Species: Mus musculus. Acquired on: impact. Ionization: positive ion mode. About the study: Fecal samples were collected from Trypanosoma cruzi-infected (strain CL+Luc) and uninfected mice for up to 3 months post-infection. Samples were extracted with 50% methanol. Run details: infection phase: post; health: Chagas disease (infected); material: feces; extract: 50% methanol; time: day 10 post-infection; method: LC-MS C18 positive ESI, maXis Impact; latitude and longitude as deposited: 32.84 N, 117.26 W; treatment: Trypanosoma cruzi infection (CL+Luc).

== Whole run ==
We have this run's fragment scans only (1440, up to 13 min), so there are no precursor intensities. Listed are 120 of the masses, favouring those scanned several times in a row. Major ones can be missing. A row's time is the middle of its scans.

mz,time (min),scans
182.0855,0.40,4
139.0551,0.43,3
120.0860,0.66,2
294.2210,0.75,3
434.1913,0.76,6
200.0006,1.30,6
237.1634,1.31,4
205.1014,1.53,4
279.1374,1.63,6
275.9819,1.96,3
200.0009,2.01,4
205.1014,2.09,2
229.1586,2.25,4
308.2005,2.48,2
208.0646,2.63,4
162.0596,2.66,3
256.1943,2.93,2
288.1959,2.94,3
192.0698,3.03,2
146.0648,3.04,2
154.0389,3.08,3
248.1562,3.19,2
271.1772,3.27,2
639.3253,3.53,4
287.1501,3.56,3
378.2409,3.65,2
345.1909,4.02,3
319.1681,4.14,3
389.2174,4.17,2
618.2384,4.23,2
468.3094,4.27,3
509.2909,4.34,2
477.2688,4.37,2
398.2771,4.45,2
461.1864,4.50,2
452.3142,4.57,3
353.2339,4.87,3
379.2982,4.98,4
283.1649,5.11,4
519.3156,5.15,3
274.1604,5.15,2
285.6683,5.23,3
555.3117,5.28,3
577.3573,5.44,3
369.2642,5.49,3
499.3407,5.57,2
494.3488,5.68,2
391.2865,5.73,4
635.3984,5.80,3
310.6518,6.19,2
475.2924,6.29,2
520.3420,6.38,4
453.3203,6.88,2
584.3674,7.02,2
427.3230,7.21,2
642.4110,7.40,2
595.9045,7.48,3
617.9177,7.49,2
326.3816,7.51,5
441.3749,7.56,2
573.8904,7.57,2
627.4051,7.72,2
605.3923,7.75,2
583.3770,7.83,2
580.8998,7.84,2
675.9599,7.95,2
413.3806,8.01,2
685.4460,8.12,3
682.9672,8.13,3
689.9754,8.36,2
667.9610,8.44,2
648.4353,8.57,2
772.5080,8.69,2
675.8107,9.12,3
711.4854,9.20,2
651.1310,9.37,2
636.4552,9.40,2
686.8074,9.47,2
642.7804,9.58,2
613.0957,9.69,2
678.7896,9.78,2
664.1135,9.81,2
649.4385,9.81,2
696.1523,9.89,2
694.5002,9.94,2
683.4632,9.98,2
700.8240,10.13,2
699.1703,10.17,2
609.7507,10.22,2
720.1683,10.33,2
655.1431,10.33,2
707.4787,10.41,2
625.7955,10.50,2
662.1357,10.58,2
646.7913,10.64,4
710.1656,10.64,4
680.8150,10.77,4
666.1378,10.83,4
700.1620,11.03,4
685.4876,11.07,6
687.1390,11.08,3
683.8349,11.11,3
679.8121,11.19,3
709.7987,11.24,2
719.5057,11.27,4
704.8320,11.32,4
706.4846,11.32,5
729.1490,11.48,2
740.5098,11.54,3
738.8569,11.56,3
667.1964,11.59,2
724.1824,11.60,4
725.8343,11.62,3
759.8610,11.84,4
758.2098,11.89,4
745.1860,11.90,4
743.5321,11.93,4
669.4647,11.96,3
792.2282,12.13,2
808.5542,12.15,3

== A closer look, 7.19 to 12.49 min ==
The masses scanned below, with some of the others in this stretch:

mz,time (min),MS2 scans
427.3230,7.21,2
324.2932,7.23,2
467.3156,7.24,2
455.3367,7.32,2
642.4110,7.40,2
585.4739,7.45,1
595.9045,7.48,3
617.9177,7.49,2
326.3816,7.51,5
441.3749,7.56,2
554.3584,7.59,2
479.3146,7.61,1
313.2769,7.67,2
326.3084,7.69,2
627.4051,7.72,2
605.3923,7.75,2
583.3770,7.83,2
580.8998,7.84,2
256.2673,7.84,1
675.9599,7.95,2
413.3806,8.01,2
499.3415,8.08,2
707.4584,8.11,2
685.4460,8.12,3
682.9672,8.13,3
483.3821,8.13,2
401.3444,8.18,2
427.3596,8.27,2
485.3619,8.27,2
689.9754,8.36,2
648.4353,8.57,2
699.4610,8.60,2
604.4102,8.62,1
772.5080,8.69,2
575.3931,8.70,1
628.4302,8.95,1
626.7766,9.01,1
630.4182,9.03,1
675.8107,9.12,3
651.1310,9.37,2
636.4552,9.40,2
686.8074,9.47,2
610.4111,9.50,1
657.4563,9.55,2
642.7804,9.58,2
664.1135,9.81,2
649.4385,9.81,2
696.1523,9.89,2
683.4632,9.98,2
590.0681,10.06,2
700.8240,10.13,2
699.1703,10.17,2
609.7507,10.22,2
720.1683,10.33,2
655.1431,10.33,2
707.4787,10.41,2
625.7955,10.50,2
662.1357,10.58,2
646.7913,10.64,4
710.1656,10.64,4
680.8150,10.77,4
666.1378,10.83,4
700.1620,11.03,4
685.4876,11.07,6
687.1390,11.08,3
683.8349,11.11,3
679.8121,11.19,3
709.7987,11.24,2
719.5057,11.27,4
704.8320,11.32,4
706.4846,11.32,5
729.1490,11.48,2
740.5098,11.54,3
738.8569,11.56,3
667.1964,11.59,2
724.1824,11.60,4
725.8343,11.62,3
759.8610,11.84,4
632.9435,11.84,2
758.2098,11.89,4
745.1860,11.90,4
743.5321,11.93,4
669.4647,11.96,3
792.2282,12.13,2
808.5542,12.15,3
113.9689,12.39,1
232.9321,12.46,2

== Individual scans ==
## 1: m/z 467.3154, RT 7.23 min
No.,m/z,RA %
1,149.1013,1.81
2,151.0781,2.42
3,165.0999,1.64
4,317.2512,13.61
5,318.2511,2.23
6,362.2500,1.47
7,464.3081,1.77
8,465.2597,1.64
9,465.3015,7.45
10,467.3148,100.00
Ion formula probably C28H44NaO4+. This scan alone may not settle the call.

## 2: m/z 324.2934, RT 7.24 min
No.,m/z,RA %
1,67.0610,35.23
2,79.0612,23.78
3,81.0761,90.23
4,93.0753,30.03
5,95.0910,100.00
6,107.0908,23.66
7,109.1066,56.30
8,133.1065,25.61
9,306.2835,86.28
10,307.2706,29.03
Ion formula probably C20H38NO2+. This scan alone may not settle the call. Much of the strong signal is not assigned to this ion.

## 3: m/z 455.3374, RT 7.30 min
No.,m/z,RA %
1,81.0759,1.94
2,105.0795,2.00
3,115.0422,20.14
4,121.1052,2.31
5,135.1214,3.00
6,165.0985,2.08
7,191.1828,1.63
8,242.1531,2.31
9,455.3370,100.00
The ion is C24H48NaO6+. This scan alone may not settle the call.

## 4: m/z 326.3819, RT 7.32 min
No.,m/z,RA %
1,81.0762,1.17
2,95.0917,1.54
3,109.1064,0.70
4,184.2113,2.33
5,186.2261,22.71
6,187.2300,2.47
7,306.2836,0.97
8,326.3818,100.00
The ion is C22H48N+. This scan alone may not settle the call.

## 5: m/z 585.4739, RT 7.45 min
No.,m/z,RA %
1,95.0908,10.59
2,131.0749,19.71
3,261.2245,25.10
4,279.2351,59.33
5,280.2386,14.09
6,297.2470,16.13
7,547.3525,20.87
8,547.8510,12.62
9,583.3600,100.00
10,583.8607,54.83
Ion formula probably C34H65O7+. This scan alone may not settle the call. Much of the strong signal is not assigned to this ion.

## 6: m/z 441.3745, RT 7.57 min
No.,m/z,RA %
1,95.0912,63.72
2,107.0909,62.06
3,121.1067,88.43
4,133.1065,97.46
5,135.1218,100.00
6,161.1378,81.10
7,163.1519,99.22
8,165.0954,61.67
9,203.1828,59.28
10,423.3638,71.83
Ion formula probably C30H49O2+. This scan alone may not settle the call. Much of the strong signal is not assigned to this ion.

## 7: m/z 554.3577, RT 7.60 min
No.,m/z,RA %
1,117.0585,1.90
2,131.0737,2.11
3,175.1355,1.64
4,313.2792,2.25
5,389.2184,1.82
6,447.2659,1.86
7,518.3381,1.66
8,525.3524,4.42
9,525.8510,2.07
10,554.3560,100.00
Losses from the precursor: 2 H2O to 518.3381. Formula: undetermined. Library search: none.

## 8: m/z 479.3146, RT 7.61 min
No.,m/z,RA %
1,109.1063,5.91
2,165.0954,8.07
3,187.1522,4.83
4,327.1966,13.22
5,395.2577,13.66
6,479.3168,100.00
Ion formula probably C29H44NaO4+. This scan alone may not settle the call. Confidence 0.69.
Candidates for C29H44O4 [M+Na]+, with the chance of each: Callystatin A, CCC(C=CC1CC=CC(=O)O1)=CC(C)CC=CC(C)=CC(C)C(=O)C(C)C(O)C(C)CC: 26%; COc1cc(C)c(OC)c(CC=C(C)CCC=C(C)CCCC(C)C(=O)CC2OC2(C)C)c1: 4%; other: 70%

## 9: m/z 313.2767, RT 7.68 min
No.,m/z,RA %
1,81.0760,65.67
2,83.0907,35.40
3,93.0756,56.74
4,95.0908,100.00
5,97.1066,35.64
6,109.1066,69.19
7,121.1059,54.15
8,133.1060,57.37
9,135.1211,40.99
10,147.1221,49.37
Ion formula probably C19H37O3+. This scan alone may not settle the call. Much of the strong signal is not assigned to this ion.

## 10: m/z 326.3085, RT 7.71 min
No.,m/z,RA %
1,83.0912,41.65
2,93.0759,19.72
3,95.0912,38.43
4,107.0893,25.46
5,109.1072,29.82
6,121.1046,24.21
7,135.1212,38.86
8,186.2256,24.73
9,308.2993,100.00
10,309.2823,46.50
Ion C20H40NO2+, likely [M+H]+ of C20H39NO2; structure open. Much of the strong signal is not assigned to this ion.

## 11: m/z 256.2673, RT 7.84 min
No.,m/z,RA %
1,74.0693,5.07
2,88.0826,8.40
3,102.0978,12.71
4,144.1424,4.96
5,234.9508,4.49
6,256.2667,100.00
Ion formula probably C16H34NO+. This scan alone may not settle the call.

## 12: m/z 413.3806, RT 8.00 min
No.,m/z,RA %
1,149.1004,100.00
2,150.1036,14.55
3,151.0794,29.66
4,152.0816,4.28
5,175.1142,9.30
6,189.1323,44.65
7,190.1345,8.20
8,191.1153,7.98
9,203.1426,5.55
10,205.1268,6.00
Ion formula probably C29H49O+. This scan alone may not settle the call. Much of the strong signal is not assigned to this ion.

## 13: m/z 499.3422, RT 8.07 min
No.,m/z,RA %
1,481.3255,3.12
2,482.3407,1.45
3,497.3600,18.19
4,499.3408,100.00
Ion formula probably C29H48NaO5+. This scan alone may not settle the call.

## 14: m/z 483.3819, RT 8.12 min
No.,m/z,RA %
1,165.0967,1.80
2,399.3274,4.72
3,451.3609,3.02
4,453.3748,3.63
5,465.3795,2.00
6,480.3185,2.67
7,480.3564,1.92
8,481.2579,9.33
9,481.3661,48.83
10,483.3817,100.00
Ion formula probably C30H52NaO3+. This scan alone may not settle the call.

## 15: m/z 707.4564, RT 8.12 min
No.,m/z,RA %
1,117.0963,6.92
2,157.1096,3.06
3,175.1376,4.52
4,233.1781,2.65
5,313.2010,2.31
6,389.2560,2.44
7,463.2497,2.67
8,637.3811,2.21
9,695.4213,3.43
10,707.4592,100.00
Ion formula probably C34H68NaO13+. This scan alone may not settle the call.

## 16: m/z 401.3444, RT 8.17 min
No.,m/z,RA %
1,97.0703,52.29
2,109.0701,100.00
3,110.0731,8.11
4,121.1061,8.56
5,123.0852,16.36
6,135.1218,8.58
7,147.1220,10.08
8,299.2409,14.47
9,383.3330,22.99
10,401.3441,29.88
Ion C27H45O2+, likely [M+H]+ of C27H44O2; structure open. Much of the strong signal is not assigned to this ion.

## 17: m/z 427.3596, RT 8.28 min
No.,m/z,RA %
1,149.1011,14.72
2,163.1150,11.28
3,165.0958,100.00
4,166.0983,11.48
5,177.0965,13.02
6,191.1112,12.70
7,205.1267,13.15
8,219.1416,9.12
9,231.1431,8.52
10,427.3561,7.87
The ion is C29H47O2+. This scan alone may not settle the call. Much of the strong signal is not assigned to this ion.

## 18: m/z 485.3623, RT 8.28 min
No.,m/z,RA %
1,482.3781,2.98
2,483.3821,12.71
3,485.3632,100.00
The ion is C29H50NaO4+. Another ion of the same compound would help confirm this.

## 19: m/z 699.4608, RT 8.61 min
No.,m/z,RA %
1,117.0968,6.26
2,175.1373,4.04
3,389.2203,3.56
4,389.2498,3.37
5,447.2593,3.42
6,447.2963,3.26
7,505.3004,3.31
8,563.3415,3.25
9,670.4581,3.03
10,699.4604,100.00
Formula: undetermined. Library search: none.

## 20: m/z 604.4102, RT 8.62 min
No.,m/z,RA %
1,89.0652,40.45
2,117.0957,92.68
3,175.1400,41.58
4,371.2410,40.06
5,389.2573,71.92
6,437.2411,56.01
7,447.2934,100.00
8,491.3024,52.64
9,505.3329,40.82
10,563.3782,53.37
Ion formula probably C28H62NO10S+. This spectrum alone may not be enough to confirm it.

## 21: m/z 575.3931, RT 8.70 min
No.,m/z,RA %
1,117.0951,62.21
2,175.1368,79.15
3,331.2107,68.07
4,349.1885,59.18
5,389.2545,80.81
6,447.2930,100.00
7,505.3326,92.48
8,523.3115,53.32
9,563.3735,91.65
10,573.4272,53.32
Formula: undetermined. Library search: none.

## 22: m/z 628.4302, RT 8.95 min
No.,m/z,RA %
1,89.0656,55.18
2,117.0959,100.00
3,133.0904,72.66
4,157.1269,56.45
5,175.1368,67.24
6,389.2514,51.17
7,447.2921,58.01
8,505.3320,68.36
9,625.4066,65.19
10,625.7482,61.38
Reads as siloxane background ion. This scan alone may not settle the call. Confidence 0.93.

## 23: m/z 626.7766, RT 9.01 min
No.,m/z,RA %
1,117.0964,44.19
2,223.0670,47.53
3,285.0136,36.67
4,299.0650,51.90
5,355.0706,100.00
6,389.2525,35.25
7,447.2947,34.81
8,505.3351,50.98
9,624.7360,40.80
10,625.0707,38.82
Reads as siloxane background ion. Confidence 0.95.

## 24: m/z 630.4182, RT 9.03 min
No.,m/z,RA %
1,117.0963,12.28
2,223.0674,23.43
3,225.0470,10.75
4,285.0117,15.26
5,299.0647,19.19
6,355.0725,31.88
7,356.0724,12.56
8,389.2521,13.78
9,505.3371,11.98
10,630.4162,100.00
Reads as siloxane background ion. Confidence 0.95.

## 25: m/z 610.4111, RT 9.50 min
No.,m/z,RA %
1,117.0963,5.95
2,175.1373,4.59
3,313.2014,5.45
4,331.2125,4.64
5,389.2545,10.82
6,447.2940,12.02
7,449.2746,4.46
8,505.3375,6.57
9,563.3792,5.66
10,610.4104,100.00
Formula: undetermined. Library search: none.

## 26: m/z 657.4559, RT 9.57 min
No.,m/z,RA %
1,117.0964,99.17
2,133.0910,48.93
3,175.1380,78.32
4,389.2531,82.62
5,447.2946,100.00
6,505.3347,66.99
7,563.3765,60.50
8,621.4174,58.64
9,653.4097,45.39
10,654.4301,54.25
Ion formula probably C34H66NaO10+. This spectrum alone may not be enough to confirm it.

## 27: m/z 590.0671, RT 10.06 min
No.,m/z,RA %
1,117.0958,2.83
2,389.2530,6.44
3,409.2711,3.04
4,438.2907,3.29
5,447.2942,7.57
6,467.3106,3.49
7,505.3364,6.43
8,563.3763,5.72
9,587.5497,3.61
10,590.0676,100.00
Reads as inorganic or metal-containing ion. This scan alone may not settle the call. Confidence 0.78.

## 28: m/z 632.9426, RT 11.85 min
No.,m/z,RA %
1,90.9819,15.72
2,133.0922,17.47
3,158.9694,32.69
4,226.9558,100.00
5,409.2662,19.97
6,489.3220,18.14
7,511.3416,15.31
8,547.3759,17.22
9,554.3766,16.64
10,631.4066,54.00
Reads as inorganic or metal-containing ion. This scan alone may not settle the call. Confidence 0.56.

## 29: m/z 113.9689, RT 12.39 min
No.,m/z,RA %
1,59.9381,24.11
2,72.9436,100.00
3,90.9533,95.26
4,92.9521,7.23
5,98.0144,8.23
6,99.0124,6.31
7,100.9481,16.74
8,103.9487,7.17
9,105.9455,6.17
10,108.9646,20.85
Reads as inorganic or metal-containing ion. Confidence 0.80.

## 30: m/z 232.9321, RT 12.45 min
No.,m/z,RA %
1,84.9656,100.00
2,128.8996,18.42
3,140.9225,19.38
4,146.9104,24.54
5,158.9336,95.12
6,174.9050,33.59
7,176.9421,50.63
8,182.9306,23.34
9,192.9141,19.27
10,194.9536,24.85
Reads as inorganic or metal-containing ion. Confidence 0.80.

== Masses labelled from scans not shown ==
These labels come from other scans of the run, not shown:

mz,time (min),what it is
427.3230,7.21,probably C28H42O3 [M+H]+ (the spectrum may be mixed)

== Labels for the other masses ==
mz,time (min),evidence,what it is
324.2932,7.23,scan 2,tentatively C20H38NO2+ (the spectrum may be mixed)
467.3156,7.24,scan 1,tentatively C28H44NaO4+
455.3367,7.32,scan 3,probably C24H48NaO6+
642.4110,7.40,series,"probably a PEG-type polymer or detergent, one of a series 44.026 Da apart in neutral mass"
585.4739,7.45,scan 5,tentatively C34H65O7+ (the spectrum may be mixed)
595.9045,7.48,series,"probably a PEG-type polymer or detergent, one of a series 44.026 Da apart in neutral mass"
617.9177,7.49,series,"probably a PEG-type polymer or detergent, one of a series 44.026 Da apart in neutral mass"
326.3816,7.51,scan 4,probably C22H48N+
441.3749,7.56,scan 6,tentatively C30H49O2+ (the spectrum may be mixed)
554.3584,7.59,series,"probably a PEG-type polymer or detergent, one of a series 44.026 Da apart in neutral mass"
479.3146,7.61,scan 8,tentatively C29H44NaO4+
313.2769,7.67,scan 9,tentatively C19H37O3+ (the spectrum may be mixed)
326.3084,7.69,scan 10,probably C20H39NO2 [M+H]+ (the spectrum may be mixed)
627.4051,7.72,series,"probably a PEG-type polymer or detergent, one of a series 44.026 Da apart in neutral mass"
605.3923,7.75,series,"probably a PEG-type polymer or detergent, one of a series 44.026 Da apart in neutral mass"
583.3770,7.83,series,"probably a PEG-type polymer or detergent, one of a series 44.026 Da apart in neutral mass"
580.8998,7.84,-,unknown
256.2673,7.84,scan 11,tentatively C16H34NO+
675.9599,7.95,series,"probably a PEG-type polymer or detergent, one of a series 44.026 Da apart in neutral mass"
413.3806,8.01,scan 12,tentatively C29H49O+ (the spectrum may be mixed)
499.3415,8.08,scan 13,tentatively C29H48NaO5+
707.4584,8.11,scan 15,"tentatively C34H68NaO13+, in a PEG-type series, so probably a contaminant"
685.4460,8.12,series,"probably a PEG-type polymer or detergent, one of a series 44.026 Da apart in neutral mass"
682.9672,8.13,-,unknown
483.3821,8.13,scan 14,tentatively C30H52NaO3+
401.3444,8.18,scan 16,probably C27H44O2 [M+H]+ (the spectrum may be mixed)
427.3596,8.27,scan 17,probably C29H47O2+ (the spectrum may be mixed)
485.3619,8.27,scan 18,probably C29H50NaO4+
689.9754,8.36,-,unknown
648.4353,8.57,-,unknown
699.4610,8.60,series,"probably a PEG-type polymer or detergent, one of a series 44.026 Da apart in neutral mass"
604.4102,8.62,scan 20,tentatively C28H62NO10S+
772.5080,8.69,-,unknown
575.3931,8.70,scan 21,unknown
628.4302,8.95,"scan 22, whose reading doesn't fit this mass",unknown
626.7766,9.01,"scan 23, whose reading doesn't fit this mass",unknown
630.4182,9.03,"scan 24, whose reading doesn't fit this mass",unknown
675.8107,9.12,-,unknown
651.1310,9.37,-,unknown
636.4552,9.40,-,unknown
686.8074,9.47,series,"probably a PEG-type polymer or detergent, one of a series 44.026 Da apart in neutral mass"
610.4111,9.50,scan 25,unknown
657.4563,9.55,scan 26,"tentatively C34H66NaO10+, in a PEG-type series, so probably a contaminant"
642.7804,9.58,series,"probably a PEG-type polymer or detergent, one of a series 44.026 Da apart in neutral mass"
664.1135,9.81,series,"probably a PEG-type polymer or detergent, one of a series 44.026 Da apart in neutral mass"
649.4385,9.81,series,"probably a PEG-type polymer or detergent, one of a series 44.026 Da apart in neutral mass"
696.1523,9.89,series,"probably a PEG-type polymer or detergent, one of a series 44.026 Da apart in neutral mass"
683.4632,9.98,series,"probably a PEG-type polymer or detergent, one of a series 44.026 Da apart in neutral mass"
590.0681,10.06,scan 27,probably an inorganic or metal-containing ion
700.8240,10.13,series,"probably a PEG-type polymer or detergent, one of a series 44.026 Da apart in neutral mass"
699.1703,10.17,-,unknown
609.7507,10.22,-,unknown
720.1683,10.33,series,"probably a PEG-type polymer or detergent, one of a series 44.026 Da apart in neutral mass"
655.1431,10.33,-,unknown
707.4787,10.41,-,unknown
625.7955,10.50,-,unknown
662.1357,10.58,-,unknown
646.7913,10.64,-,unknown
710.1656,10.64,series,"probably a PEG-type polymer or detergent, one of a series 44.026 Da apart in neutral mass"
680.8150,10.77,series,"probably a PEG-type polymer or detergent, one of a series 44.026 Da apart in neutral mass"
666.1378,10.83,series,"probably a PEG-type polymer or detergent, one of a series 44.026 Da apart in neutral mass"
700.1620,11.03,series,"probably a PEG-type polymer or detergent, one of a series 44.026 Da apart in neutral mass"
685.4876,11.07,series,"probably a PEG-type polymer or detergent, one of a series 44.026 Da apart in neutral mass"
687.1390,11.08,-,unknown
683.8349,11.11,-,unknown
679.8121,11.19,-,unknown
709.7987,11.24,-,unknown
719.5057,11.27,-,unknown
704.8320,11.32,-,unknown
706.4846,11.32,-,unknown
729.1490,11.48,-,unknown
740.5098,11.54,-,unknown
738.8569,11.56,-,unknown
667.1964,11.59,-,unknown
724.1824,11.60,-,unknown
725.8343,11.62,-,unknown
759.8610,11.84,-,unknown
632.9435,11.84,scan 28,probably an inorganic or metal-containing ion
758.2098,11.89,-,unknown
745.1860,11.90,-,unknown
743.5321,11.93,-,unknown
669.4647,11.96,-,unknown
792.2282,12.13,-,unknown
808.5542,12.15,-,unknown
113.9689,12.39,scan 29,probably an inorganic or metal-containing ion
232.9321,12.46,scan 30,probably an inorganic or metal-containing ion